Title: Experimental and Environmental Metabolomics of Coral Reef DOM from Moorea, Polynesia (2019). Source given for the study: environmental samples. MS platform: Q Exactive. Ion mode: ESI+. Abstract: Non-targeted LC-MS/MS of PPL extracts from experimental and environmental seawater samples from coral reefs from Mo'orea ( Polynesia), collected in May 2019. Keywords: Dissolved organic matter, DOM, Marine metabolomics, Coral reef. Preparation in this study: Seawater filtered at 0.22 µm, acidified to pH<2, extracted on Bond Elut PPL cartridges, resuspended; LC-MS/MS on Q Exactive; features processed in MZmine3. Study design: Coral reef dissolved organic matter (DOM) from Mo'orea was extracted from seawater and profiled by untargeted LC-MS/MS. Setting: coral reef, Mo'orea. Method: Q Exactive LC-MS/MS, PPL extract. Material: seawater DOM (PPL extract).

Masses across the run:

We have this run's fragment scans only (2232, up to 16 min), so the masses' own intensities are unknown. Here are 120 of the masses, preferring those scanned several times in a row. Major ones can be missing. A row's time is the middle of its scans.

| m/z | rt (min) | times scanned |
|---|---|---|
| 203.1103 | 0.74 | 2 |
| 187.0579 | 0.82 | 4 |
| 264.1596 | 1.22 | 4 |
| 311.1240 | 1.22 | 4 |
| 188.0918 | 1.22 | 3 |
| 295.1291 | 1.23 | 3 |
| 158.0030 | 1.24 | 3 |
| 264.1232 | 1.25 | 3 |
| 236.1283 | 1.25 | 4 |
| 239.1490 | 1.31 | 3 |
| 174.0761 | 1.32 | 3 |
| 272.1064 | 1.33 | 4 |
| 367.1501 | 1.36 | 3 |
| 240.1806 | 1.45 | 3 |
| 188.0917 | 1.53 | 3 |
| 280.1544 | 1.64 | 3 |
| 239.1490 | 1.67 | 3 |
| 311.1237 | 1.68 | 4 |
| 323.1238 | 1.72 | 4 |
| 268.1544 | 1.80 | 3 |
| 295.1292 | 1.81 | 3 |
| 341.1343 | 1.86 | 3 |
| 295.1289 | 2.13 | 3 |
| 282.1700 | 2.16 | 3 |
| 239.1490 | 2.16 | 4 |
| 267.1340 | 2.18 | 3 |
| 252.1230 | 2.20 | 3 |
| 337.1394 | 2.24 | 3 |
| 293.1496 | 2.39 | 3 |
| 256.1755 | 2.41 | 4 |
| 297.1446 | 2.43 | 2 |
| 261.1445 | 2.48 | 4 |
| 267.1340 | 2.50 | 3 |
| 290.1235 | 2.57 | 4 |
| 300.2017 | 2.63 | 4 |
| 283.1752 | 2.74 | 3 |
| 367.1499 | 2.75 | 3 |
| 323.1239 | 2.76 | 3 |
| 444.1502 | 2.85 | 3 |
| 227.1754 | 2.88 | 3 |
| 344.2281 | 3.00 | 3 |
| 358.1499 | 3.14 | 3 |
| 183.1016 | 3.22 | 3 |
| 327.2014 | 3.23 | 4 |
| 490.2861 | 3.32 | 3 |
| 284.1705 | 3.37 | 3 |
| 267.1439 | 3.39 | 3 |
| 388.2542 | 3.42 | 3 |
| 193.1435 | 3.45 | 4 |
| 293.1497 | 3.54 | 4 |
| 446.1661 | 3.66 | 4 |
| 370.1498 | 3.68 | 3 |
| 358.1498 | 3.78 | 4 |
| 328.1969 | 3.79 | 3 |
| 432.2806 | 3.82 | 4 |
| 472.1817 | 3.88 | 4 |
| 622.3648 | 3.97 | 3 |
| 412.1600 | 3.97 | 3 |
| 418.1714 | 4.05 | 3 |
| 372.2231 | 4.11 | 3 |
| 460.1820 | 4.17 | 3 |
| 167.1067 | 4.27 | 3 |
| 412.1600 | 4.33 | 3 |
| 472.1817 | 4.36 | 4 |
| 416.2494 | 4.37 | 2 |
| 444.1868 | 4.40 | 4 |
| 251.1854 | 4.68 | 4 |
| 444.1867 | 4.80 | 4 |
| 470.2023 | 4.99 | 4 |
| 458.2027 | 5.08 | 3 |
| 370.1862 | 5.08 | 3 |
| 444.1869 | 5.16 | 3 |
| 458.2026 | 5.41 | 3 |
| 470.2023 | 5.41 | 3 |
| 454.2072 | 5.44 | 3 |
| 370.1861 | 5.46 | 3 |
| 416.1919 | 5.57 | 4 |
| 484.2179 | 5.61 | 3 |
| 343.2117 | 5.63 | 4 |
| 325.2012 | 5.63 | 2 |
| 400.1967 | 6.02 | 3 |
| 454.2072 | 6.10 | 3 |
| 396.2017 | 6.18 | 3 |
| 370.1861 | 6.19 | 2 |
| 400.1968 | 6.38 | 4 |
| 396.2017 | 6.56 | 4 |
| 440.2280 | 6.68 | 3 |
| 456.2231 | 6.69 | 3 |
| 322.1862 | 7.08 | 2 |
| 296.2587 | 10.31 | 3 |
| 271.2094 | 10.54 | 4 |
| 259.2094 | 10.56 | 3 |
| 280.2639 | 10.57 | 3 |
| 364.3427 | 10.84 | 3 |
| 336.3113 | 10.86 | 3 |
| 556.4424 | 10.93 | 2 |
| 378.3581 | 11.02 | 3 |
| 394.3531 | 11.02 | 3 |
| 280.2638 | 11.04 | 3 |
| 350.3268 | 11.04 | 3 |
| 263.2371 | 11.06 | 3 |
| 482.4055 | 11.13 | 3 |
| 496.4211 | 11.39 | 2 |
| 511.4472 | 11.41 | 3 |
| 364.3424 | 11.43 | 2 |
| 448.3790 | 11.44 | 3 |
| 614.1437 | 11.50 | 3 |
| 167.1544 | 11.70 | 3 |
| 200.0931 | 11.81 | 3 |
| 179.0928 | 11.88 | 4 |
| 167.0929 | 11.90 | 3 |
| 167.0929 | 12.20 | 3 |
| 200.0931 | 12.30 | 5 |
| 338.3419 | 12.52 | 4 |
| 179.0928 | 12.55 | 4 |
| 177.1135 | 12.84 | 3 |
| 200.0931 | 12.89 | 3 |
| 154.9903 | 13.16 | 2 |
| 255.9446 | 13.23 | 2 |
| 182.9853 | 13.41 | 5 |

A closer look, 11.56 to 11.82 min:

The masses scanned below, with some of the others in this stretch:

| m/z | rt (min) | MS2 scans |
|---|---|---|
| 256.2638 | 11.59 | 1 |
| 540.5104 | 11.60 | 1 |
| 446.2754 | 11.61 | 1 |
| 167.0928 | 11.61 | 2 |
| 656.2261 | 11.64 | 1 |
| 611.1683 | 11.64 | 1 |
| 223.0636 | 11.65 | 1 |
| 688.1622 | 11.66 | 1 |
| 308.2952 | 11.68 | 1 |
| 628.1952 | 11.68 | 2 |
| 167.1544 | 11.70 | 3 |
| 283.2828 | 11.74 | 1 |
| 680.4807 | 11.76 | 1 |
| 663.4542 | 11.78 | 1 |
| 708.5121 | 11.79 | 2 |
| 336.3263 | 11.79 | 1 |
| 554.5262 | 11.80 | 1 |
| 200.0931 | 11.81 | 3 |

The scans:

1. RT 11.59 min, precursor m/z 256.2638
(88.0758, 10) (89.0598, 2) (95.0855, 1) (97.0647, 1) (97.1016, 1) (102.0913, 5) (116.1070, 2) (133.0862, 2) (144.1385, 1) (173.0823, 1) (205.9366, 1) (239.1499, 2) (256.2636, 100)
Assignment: [M+H]+ of C16H33NO; a weak lead is Palmitamide, CCCCCCCCCCCCCCCC(N)=O or something close to it. (p = 0.69). Likely class: Fatty Acyls.
Assigned peaks:
- 88.0758: C4H10NO+ loss of C12H24
- 95.0855: C7H11+
- 97.0647: C6H9O+
- 97.1016: C7H13+ loss of C9H21NO
- 102.0913: C5H12NO+ loss of C11H22
- 116.1070: C6H14NO+ loss of C10H20
- 144.1385: C8H18NO+ loss of C8H16
- 256.2636: C16H34NO+ (precursor)

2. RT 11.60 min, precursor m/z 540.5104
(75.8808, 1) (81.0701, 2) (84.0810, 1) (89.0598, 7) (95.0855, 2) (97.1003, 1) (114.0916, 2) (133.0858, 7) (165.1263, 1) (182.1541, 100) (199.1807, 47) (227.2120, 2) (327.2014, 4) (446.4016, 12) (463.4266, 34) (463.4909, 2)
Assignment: Tentative formulas, best first: C32H66N3O3+ 0.35. Small ions: 133.0858 C6H13O3+, 89.0598 C4H9O2+.

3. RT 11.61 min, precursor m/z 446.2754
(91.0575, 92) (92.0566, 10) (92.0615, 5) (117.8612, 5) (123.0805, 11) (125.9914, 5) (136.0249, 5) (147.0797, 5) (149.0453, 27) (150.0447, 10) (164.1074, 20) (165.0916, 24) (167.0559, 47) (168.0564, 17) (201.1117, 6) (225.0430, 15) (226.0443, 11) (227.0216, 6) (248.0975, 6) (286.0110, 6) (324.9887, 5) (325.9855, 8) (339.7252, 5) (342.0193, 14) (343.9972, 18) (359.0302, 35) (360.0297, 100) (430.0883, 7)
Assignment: Tentative composition C22H40NO8+. This scan alone may not settle the call. Much of the strong signal is not assigned to this ion.

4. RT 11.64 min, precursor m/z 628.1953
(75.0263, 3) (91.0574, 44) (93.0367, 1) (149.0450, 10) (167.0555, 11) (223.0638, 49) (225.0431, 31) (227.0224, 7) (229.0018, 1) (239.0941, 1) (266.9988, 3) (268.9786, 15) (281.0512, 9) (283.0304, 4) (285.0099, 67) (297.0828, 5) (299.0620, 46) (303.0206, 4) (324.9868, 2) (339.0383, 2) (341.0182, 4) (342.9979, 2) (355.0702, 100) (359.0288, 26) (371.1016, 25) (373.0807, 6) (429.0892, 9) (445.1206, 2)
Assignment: Likely siloxane background ion. (p = 0.95)

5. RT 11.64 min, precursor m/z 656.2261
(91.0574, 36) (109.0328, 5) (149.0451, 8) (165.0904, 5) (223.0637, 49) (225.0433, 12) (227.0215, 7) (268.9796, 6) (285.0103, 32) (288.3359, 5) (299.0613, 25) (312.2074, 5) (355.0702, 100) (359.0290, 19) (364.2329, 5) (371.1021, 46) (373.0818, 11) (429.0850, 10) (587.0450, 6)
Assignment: Likely siloxane background ion. (p = 0.95)

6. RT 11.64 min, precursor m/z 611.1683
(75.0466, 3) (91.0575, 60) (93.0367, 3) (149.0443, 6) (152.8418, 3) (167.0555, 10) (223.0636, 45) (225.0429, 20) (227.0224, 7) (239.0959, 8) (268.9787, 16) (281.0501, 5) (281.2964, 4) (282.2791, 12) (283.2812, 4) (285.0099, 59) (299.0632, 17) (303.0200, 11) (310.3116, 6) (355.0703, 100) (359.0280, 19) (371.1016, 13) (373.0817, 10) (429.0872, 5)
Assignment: Likely siloxane background ion. (p = 0.95)

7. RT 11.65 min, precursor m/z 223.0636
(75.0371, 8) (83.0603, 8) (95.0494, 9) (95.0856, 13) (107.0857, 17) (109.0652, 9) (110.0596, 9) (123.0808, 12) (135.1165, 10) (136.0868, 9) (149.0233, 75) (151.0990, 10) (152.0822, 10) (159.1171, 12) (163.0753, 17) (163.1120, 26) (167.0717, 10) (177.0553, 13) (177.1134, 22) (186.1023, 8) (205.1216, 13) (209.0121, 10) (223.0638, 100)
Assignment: Small ions: 136.0868 C7H10N3+, 109.0652 C7H9O+, 107.0857 C8H11+, 95.0856 C7H11+, 95.0494 C6H7O+, 83.0603 C4H7N2+.

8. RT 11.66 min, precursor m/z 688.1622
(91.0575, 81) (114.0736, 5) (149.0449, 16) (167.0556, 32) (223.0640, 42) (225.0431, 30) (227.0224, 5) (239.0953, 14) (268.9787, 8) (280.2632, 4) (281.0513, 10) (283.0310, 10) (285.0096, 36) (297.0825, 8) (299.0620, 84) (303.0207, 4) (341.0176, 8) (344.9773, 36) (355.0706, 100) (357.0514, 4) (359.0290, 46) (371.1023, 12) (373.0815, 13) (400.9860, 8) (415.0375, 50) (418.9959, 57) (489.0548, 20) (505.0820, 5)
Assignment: Likely siloxane background ion. (p = 0.95)

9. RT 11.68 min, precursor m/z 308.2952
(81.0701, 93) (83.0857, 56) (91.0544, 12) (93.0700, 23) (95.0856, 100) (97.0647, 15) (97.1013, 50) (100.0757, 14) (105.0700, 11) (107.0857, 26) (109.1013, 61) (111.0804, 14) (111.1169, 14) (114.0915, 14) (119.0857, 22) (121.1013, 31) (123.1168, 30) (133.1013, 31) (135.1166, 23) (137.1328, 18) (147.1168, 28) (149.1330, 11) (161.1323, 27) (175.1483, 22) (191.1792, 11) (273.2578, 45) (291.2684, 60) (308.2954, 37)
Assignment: A weak lead: FA 20:2 amide, C20H37NO, [M+H]+. (p = 0.50).
Assigned peaks:
- 81.0701: C6H9+
- 83.0857: C6H11+
- 91.0544: C7H7+
- 93.0700: C7H9+
- 95.0856: C7H11+
- 97.0647: C6H9O+
- 97.1013: C7H13+
- 100.0757: C5H10NO+
- 105.0700: C8H9+
- 107.0857: C8H11+
- 109.1013: C8H13+ loss of C12H25NO
- 111.0804: C7H11O+ loss of C13H27N
- 111.1169: C8H15+ loss of C12H23NO
- 114.0915: C6H12NO+ loss of C14H26
- 119.0857: C9H11+
- 121.1013: C9H13+ loss of C11H25NO
- 123.1168: C9H15+ loss of C11H23NO
- 133.1013: C10H13+
- 135.1166: C10H15+ loss of C10H23NO
- 137.1328: C10H17+ loss of C10H21NO
- 147.1168: C11H15+
- 149.1330: C11H17+ loss of C9H21NO
- 161.1323: C12H17+
- 191.1792: C14H23+ loss of C6H15NO
- 273.2578: C20H33+ loss of H2O + NH3
- 291.2684: C20H35O+ loss of NH3
- 308.2954: C20H38NO+ (precursor)

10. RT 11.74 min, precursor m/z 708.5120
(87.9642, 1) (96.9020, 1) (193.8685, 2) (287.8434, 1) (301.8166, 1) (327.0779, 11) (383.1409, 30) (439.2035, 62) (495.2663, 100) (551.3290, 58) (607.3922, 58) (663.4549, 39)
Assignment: Likely siloxane background ion. This scan alone may not settle the call. (p = 0.93)

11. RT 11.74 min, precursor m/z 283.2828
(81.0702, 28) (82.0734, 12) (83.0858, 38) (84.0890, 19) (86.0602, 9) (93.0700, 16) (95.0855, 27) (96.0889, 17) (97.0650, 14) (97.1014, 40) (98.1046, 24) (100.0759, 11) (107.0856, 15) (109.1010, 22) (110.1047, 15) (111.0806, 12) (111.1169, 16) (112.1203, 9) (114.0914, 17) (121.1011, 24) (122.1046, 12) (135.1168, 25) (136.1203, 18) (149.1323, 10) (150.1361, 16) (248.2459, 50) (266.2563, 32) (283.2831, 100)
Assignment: Ion formula C18H36NO+; adduct and structure open. (p = 0.98) Likely class: Fatty Acyls. What was isolated is the M+1 isotope of that ion.

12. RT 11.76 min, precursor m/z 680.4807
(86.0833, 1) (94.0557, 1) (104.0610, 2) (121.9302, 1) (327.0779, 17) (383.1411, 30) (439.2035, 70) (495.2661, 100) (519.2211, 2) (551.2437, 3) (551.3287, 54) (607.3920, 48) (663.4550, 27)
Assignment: Likely Tris(2,4-di-tert-butylphenyl)phosphate, CC(C)(C)c1ccc(OP(=O)(Oc2ccc(C(C)(C)C)cc2C(C)(C)C)Oc2ccc(C(C)(C)C)cc2C(C)(C)C)c(C(C)(C)C)c1 (C42H63O4P, [M+NH4]+). (p = 0.84).
Chance of each structure for C42H63O4P [M+NH4]+:
- Tris(2,4-di-tert-butylphenyl)phosphate, CC(C)(C)c1ccc(OP(=O)(Oc2ccc(C(C)(C)C)cc2C(C)(C)C)Oc2ccc(C(C)(C)C)cc2C(C)(C)C)c(C(C)(C)C)c1, p=84%
- something else, p=16%
Assigned peaks:
- 327.0779: C18H16O4P+
- 383.1411: C22H24O4P+
- 439.2035: C26H32O4P+
- 495.2661: C30H40O4P+ loss of C12H27N
- 551.3287: C34H48O4P+ loss of C8H19N
- 607.3920: C38H56O4P+ loss of C4H11N
- 663.4550: C42H64O4P+ loss of NH3

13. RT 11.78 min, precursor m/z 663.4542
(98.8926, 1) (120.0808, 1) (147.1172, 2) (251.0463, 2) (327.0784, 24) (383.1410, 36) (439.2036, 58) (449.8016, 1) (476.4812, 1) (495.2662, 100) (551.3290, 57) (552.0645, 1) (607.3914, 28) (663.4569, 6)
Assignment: Elutes with scan 12, and together they fit one molecule, C42H63O4P, as [M+NH4]+ there and [M+H]+ here. [M+H]+, C42H63O4P, CC(C)(C)c1ccc(OP(=O)(Oc2ccc(C(C)(C)C)cc2C(C)(C)C)Oc2ccc(C(C)(C)C)cc2C(C)(C)C)c(C(C)(C)C)c1, Tris(2,4-di-tert-butylphenyl)phosphate [level 2]. (Organic acids and derivatives / Organic phosphoric acids and derivatives).
Assigned peaks:
- 383.1410: C22H24O4P+
- 439.2036: C26H32O4P+
- 495.2662: C30H40O4P+ loss of C12H24
- 551.3290: C34H48O4P+ loss of C8H16
- 607.3914: C38H56O4P+ loss of C4H8
- 663.4569: C42H64O4P+ (precursor)

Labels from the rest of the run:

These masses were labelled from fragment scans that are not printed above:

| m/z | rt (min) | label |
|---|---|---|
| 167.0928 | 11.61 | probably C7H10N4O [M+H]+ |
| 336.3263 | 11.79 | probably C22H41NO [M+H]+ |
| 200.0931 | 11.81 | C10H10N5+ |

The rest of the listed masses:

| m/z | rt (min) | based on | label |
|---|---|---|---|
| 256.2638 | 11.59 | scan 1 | tentatively Palmitamide or an isomer, C16H33NO [M+H]+, usually a lab contaminant |
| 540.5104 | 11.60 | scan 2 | unassigned |
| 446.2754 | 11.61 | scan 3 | tentatively C22H40NO8+ (the spectrum may be mixed) |
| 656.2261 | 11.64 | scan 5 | probably a siloxane background ion |
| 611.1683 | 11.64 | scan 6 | probably a siloxane background ion |
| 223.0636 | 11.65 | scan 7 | unassigned |
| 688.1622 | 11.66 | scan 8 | probably a siloxane background ion |
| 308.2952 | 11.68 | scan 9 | tentatively FA 20:2 amide, C20H37NO [M+H]+ |
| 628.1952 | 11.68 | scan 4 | probably a siloxane background ion |
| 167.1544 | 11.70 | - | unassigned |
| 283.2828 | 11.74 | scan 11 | perhaps an isotope peak of C18H36NO+ |
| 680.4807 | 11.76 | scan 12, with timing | probably [M+NH4]+ of the molecule that gives 663.4542 (putatively Tris(2,4-di-tert-butylphenyl)phosphate), usually a lab contaminant |
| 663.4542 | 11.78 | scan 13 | putatively Tris(2,4-di-tert-butylphenyl)phosphate, C42H63O4P [M+H]+, usually a lab contaminant |
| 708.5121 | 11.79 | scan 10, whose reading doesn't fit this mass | unassigned |
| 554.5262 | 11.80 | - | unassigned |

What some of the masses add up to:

- At 11.78 min, 2 masses probably come from one molecule, putatively Tris(2,4-di-tert-butylphenyl)phosphate (C42H63O4P), usually a lab contaminant: 663.4542 [M+H]+ and 680.4807 [M+NH4]+.